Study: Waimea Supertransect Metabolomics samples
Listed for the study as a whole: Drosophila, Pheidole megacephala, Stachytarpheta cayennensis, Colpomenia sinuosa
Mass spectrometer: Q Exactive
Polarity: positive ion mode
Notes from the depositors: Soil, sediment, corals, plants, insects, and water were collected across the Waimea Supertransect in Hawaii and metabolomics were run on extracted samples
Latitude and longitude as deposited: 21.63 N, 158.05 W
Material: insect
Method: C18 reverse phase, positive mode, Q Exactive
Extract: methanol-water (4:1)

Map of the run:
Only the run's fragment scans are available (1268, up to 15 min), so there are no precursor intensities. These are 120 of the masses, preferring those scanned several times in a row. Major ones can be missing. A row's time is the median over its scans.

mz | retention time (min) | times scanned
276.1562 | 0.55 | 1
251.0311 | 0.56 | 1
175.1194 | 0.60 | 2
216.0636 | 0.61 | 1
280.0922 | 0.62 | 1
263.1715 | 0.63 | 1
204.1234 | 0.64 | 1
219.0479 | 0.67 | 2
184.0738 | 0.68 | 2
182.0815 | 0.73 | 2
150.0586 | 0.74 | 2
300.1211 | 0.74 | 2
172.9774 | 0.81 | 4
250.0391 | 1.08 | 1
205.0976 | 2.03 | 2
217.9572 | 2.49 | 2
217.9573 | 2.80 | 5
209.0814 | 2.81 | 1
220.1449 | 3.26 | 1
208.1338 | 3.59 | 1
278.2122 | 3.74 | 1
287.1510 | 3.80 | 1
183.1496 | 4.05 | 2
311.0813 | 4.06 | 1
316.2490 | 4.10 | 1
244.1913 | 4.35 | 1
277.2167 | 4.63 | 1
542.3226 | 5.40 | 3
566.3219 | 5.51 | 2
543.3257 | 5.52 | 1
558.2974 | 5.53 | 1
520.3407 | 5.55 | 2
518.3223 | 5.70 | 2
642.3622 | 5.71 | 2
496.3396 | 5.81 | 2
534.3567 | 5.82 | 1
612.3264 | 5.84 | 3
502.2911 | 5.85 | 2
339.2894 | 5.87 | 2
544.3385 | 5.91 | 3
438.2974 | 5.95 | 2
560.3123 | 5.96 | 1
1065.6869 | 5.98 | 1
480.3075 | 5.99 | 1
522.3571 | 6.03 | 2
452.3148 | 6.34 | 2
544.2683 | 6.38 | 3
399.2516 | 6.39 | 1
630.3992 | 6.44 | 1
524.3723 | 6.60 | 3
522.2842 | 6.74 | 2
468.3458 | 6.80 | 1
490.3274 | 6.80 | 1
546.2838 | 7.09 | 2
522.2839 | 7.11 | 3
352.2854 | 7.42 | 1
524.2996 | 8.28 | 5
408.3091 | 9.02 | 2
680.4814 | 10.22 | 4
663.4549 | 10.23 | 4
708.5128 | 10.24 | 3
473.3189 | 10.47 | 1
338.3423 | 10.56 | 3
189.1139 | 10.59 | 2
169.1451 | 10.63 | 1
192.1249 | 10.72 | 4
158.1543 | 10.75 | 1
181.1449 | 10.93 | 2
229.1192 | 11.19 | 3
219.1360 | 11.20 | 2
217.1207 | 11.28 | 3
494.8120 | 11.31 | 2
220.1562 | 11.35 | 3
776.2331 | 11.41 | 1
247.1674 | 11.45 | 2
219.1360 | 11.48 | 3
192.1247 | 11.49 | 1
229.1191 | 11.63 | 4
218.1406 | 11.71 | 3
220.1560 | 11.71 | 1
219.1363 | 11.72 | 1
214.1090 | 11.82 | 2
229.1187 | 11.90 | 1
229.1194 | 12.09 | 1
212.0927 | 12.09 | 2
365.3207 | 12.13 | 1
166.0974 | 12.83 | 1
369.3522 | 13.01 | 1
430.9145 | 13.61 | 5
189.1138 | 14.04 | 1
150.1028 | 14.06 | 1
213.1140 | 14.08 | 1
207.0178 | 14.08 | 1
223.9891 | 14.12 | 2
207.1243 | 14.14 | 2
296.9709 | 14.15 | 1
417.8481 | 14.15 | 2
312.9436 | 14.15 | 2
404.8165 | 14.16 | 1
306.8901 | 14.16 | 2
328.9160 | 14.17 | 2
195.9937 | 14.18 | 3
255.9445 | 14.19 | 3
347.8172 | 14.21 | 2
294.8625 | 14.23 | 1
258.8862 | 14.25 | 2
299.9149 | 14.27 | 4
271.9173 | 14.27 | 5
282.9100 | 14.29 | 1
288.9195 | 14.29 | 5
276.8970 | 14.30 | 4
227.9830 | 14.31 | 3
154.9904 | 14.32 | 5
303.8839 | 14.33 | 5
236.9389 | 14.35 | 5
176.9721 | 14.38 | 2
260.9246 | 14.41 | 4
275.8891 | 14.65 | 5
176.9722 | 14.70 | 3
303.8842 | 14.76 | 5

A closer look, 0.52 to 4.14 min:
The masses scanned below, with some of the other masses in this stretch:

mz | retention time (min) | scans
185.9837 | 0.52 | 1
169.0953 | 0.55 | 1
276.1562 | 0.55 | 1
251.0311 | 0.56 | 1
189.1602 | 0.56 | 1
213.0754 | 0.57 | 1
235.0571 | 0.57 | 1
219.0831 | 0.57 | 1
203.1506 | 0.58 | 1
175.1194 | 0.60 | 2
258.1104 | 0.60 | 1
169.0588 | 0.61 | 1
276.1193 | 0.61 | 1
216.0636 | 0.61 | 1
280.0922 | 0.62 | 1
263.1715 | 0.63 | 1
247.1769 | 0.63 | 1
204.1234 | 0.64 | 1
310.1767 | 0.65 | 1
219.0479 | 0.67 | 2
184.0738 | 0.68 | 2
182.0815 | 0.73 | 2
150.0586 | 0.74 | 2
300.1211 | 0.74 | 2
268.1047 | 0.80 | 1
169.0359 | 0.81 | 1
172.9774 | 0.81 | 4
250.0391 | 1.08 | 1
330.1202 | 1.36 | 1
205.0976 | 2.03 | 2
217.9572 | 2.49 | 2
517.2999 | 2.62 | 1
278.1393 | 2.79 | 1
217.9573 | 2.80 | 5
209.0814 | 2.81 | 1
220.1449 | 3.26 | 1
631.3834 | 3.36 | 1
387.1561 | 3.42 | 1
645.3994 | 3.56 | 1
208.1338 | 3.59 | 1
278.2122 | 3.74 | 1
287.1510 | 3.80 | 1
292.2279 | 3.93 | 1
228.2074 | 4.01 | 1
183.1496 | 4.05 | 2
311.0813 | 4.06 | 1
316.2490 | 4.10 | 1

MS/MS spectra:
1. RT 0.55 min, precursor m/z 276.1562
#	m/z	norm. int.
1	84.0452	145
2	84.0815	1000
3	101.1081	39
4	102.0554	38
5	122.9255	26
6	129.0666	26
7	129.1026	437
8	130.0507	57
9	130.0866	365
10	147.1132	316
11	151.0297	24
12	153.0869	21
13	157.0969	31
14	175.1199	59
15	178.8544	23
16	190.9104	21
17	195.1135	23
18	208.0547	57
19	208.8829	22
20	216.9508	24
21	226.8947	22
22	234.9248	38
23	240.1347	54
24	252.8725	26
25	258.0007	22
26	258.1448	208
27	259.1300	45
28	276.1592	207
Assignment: C11H22N3O5+; most likely C11H21N3O5 as [M+H]+. No structure assigned.
Peak formulas, by exact mass: 276.1592 precursor; 259.1300 C11H19N2O5+; 240.1347 C11H18N3O3+; 147.1132 C6H15N2O2+; 130.0866 C6H12NO2+; 130.0507 C5H8NO3+; 129.1026 C6H13N2O+; 84.0815 C5H10N+; 84.0452 C4H6NO+
Candidates for C11H21N3O5 [M+H]+, with the chance of each: H-Glu-Lys-OH, NCCCCC(NC(=O)C(N)CCC(=O)O)C(=O)O (44%); gamma-Glutamyllysine, NCCCCC(NC(=O)CCC(N)C(=O)O)C(=O)O (20%); lysylglutamic acid, NCCCCC(N)C(=O)NC(CCC(=O)O)C(=O)O (11%); something else (25%)

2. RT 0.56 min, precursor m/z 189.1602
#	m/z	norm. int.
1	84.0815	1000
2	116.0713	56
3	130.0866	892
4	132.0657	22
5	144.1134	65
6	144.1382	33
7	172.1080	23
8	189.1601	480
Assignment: Composition C9H21N2O2+; not identified further.
Peak formulas, by exact mass: 189.1601 precursor; 130.0866 C6H12NO2+; 116.0713 C5H10NO2+; 84.0815 C5H10N+

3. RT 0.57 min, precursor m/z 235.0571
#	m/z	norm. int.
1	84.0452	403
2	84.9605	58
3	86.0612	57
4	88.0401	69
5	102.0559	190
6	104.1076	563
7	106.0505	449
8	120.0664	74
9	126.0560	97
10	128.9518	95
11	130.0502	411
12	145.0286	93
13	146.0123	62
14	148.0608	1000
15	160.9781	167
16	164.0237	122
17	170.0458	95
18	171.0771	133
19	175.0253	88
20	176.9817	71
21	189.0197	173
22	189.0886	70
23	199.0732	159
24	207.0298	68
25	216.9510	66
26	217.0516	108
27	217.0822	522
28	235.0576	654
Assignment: Composition C6H13KN4NaO2+; not identified further. Another ion of the same compound would help confirm this.
Peak formulas, by exact mass: 235.0576 precursor; 175.0253 C5H9KN2NaO+; 164.0237 C5H7KN3O+; 146.0123 C5H5KN3+; 102.0559 C4H8NO2+; 88.0401 C3H6NO2+; 86.0612 C4H8NO+; 84.0452 C4H6NO+

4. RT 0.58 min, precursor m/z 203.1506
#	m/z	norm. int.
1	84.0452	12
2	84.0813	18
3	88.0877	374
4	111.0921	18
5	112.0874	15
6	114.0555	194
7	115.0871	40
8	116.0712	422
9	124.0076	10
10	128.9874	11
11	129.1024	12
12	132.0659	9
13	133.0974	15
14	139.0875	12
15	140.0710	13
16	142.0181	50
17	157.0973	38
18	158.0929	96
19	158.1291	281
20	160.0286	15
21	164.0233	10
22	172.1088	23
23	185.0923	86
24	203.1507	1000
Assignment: C8H19N4O2+; most likely C8H18N4O2 as [M+H]+. No structure assigned.
Peak formulas, by exact mass: 203.1507 precursor; 172.1088 C7H14N3O2+; 158.1291 C7H16N3O+; 158.0929 C6H12N3O2+; 157.0973 C7H13N2O2+; 116.0712 C5H10NO2+; 115.0871 C5H11N2O+; 114.0555 C5H8NO2+; 111.0921 C6H11N2+; 88.0877 C3H10N3+; 84.0813 C5H10N+
Candidates for C8H18N4O2 [M+H]+, with the chance of each: Symmetric dimethylarginine, CN=C(NC)NCCCC(N)C(=O)O (39%); something else (61%)

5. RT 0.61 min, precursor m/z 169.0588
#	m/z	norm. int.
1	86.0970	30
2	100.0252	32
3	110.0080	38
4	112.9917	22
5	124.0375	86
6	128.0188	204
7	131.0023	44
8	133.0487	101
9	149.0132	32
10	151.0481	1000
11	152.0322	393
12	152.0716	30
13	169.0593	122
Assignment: Likely Glutamine, NC(=O)CCC(N)C(=O)O (C5H10N2O3, [M+Na]+). A better scan would help confirm this.
Peak formulas, by exact mass: 169.0593 precursor; 152.0322 C5H7NNaO3+; 151.0481 C5H8N2NaO2+; 124.0375 C4H7NNaO2+
Candidates for C5H10N2O3 [M+Na]+, with the chance of each: Glutamine, NC(=O)CCC(N)C(=O)O (87%); something else (13%)

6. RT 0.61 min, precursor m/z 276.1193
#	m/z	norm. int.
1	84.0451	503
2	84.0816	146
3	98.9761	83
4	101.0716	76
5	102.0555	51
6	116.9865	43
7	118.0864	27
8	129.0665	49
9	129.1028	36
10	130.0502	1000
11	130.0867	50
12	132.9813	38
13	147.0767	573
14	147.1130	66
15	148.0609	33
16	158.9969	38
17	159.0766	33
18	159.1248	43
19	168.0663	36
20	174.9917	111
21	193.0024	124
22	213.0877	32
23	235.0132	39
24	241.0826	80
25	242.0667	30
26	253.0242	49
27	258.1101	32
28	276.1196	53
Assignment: Composition C10H18N3O6+; not identified further.
Peak formulas, by exact mass: 276.1196 precursor; 241.0826 C10H13N2O5+; 147.1130 C6H15N2O2+; 147.0767 C5H11N2O3+; 130.0867 C6H12NO2+; 130.0502 C5H8NO3+; 129.0665 C5H9N2O2+; 102.0555 C4H8NO2+; 101.0716 C4H9N2O+; 84.0816 C5H10N+; 84.0451 C4H6NO+

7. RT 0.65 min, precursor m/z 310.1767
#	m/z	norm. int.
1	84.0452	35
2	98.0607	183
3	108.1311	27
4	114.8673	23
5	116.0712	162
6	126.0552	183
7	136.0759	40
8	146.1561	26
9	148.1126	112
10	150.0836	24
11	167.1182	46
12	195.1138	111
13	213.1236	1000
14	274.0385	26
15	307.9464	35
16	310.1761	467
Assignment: Tentatively H-Lys-Tyr-OH, NCCCCC(N)C(=O)NC(Cc1ccc(O)cc1)C(=O)O or a related isomer (C15H23N3O4, [M+H]+). A better scan would help confirm this.
Peak formulas, by exact mass: 310.1761 precursor; 213.1236 C10H17N2O3+; 195.1138 C10H15N2O2+; 167.1182 C9H15N2O+; 148.1126 C10H14N+; 136.0759 C8H10NO+; 126.0552 C6H8NO2+; 116.0712 C5H10NO2+; 98.0607 C5H8NO+
Candidates for C15H23N3O4 [M+H]+, with the chance of each: H-Lys-Tyr-OH, NCCCCC(N)C(=O)NC(Cc1ccc(O)cc1)C(=O)O (35%); tyrosyllysine, NCCCCC(NC(=O)C(N)Cc1ccc(O)cc1)C(=O)O (14%); something else (51%)

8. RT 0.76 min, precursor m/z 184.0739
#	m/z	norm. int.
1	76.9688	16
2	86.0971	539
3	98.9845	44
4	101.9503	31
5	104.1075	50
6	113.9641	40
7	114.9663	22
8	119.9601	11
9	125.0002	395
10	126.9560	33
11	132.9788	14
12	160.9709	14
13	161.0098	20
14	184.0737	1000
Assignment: Composition C5H15NO4P+; not identified further. A better scan would help confirm this.
Peak formulas, by exact mass: 184.0737 precursor; 125.0002 C2H6O4P+; 104.1075 C5H14NO+; 98.9845 H4O4P+; 86.0971 C5H12N+

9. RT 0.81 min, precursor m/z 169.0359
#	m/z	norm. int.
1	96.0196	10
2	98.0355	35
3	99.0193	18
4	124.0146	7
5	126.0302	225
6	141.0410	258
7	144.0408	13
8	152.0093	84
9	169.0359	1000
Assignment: Putatively Uric acid (C5H4N4O3, [M+H]+): O=c1[nH]c(=O)c2[nH]c(=O)[nH]c2[nH]1.
Peak formulas, by exact mass: 169.0359 precursor; 141.0410 C4H5N4O2+; 126.0302 C4H4N3O2+; 99.0193 C3H3N2O2+; 98.0355 C3H4N3O+; 96.0196 C3H2N3O+

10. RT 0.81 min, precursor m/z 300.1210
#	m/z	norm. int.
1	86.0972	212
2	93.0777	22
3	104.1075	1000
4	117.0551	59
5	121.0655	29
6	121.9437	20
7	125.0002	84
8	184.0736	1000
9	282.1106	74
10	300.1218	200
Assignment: Probably LPC 2:0, C10H22NO7P, as [M+H]+.
Peak formulas, by exact mass: 300.1218 precursor; 282.1106 C10H21NO6P+; 184.0736 C5H15NO4P+; 125.0002 C2H6O4P+; 117.0551 C5H9O3+; 104.1075 C5H14NO+; 86.0972 C5H12N+

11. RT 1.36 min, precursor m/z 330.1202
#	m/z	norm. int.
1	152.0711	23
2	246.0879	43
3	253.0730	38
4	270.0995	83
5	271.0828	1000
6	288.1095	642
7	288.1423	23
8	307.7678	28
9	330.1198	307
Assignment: Ion formula probably C15H16N5O4+.

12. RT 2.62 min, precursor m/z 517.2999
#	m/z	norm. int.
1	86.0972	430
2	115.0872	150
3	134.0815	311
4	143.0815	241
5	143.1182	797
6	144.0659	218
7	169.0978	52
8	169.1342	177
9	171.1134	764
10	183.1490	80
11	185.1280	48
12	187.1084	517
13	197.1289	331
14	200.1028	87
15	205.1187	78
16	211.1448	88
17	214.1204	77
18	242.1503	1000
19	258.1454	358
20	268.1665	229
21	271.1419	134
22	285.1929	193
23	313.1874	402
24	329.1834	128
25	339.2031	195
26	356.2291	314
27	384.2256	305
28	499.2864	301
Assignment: By mass alone: 171.1134 C8H15N2O2+, 169.1342 C9H17N2O+, 169.0978 C8H13N2O2+, 144.0659 C6H10NO3+, 143.1182 C7H15N2O+, 134.0815 C5H12NO3+, 115.0872 C5H11N2O+, 86.0972 C5H12N+. Often a marker: 86.0972 (leucine or isoleucine immonium); isomers are possible. No confident formula. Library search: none.

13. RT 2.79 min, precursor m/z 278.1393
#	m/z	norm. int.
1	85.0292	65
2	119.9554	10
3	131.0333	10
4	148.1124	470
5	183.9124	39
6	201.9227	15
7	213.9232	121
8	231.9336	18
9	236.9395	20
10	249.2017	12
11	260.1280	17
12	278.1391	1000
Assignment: C15H20NO4+; most likely C15H19NO4 as [M+H]+. No structure assigned. A better scan would help confirm this.
Peak formulas, by exact mass: 278.1391 precursor; 148.1124 C10H14N+; 85.0292 C4H5O2+

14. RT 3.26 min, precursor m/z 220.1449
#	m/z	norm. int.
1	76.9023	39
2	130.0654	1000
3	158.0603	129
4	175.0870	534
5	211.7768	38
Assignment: Composition C12H18N3O+; not identified further.
Peak formulas, by exact mass: 175.0870 C10H11N2O+; 130.0654 C9H8N+

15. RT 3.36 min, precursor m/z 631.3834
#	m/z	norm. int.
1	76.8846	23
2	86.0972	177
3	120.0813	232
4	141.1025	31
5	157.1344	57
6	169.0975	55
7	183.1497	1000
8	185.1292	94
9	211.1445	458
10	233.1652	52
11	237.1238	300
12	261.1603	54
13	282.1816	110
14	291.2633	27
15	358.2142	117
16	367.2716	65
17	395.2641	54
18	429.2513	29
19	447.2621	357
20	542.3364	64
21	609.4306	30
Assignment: By mass alone: 157.1344 C8H17N2O+, 120.0813 C8H10N+, 86.0972 C5H12N+. Often a marker: 120.0813 (phenylalanine immonium), 86.0972 (leucine or isoleucine immonium); isomers are possible. No confident formula. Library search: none.

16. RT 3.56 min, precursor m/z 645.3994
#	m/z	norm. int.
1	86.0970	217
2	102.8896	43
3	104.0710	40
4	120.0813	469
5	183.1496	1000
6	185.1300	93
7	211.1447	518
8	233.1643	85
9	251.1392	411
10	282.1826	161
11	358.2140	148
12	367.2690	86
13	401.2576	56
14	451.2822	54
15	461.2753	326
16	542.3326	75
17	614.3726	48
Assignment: By mass alone: 120.0813 C8H10N+, 86.0970 C5H12N+. Often a marker: 120.0813 (phenylalanine immonium), 86.0970 (leucine or isoleucine immonium); isomers are possible. No confident formula. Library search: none.

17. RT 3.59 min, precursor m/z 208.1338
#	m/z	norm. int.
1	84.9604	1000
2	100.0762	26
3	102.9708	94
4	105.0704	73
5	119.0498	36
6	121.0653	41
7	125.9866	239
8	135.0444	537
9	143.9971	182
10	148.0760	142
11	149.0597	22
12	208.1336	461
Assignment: Composition C12H18NO2+; not identified further. Much of the strong signal is not assigned to this ion.

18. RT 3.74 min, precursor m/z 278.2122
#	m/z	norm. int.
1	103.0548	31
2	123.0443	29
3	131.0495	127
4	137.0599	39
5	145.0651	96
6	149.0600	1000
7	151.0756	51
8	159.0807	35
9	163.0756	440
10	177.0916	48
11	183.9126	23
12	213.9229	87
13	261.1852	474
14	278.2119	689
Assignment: Composition C17H28NO2+; not identified further.
Peak formulas, by exact mass: 278.2119 precursor; 261.1852 C17H25O2+; 177.0916 C11H13O2+; 163.0756 C10H11O2+; 151.0756 C9H11O2+; 149.0600 C9H9O2+; 145.0651 C10H9O+; 131.0495 C9H7O+

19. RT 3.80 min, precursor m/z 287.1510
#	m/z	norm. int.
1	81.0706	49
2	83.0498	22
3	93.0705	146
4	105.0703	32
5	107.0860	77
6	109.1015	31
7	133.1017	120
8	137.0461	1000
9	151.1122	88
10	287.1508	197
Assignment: Ion C15H19N4O2+; neutral C15H18N4O2, RDBE 9; structure open.
Peak formulas, by exact mass: 287.1508 precursor; 151.1122 C10H15O+; 137.0461 C5H5N4O+; 133.1017 C10H13+; 107.0860 C8H11+; 93.0705 C7H9+; 81.0706 C6H9+

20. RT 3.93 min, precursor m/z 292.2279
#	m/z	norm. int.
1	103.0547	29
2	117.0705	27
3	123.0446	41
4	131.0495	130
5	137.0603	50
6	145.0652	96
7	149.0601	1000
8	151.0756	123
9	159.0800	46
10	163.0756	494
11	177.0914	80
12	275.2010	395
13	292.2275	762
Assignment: Composition C18H30NO2+; not identified further.
Peak formulas, by exact mass: 292.2275 precursor; 275.2010 C18H27O2+; 177.0914 C11H13O2+; 163.0756 C10H11O2+; 151.0756 C9H11O2+; 149.0601 C9H9O2+; 145.0652 C10H9O+; 137.0603 C8H9O2+; 131.0495 C9H7O+; 123.0446 C7H7O2+

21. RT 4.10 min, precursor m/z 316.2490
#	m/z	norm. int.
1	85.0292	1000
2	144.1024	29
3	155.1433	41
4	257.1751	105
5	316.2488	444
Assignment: CAR 10:0, C17H33NO4, [M+H]+; acylcarnitine by its class-specific fragments.
Peak formulas, by exact mass: 316.2488 precursor; 257.1751 C14H25O4+; 155.1433 C10H19O+; 85.0292 C4H5O2+

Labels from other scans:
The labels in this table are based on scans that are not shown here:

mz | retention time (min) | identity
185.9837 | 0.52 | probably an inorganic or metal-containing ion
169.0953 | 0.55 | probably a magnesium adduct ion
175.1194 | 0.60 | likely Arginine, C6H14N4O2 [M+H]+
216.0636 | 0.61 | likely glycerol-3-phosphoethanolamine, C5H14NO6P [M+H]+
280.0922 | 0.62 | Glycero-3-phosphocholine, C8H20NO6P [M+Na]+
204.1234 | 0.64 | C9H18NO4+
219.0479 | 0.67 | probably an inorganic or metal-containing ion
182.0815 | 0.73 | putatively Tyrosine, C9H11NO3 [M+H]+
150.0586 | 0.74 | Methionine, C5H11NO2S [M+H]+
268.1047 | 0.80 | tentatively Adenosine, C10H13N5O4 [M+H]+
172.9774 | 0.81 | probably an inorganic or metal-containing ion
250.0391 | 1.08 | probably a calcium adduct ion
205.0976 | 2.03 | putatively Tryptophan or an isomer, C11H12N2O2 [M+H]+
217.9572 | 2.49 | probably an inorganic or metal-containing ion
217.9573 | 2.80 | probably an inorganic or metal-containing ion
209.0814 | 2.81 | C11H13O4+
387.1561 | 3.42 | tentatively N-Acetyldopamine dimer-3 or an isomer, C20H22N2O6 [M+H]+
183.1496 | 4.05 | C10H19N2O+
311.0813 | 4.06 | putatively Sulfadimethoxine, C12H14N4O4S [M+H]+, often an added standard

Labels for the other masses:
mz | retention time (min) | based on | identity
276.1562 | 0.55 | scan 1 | probably C11H21N3O5 [M+H]+
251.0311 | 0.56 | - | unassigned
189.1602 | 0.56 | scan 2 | C9H21N2O2+
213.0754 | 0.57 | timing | probably [M+K]+ of the molecule that gives 175.1194 (likely Arginine)
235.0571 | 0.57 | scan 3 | probably C6H13KN4NaO2+
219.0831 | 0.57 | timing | probably [M+2Na-H]+ of the molecule that gives 175.1194 (likely Arginine)
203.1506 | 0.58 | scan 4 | probably C8H18N4O2 [M+H]+
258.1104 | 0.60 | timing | probably [M+H]+ of the molecule that gives 280.0922 (Glycero-3-phosphocholine)
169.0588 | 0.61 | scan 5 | likely Glutamine, C5H10N2O3 [M+Na]+
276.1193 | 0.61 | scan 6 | C10H18N3O6+
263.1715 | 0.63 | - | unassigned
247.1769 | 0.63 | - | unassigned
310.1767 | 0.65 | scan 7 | tentatively H-Lys-Tyr-OH or an isomer, C15H23N3O4 [M+H]+
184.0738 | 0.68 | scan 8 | probably C5H15NO4P+
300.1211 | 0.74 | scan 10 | likely LPC 2:0, C10H22NO7P [M+H]+, often an added standard
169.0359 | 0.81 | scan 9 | putatively Uric acid, C5H4N4O3 [M+H]+
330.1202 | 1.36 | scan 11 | tentatively C15H16N5O4+
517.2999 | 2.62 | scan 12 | unassigned
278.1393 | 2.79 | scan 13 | probably C15H19NO4 [M+H]+
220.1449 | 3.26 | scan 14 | C12H18N3O+
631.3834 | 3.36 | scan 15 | unassigned
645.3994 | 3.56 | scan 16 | unassigned
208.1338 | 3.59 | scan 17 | probably C12H18NO2+ (the spectrum may be mixed)
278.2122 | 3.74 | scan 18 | C17H28NO2+
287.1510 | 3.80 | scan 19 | C15H19N4O2+
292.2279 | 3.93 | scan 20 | C18H30NO2+
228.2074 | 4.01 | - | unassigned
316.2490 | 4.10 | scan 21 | CAR 10:0, C17H33NO4 [M+H]+

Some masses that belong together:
- At 0.60 min, 3 masses probably come from one molecule, likely Arginine (C6H14N4O2): 175.1194 [M+H]+, 213.0754 [M+K]+ and 219.0831 [M+2Na-H]+.
- At 0.62 min, 2 masses probably come from one molecule, Glycero-3-phosphocholine (C8H20NO6P): 280.0922 [M+Na]+ and 258.1104 [M+H]+.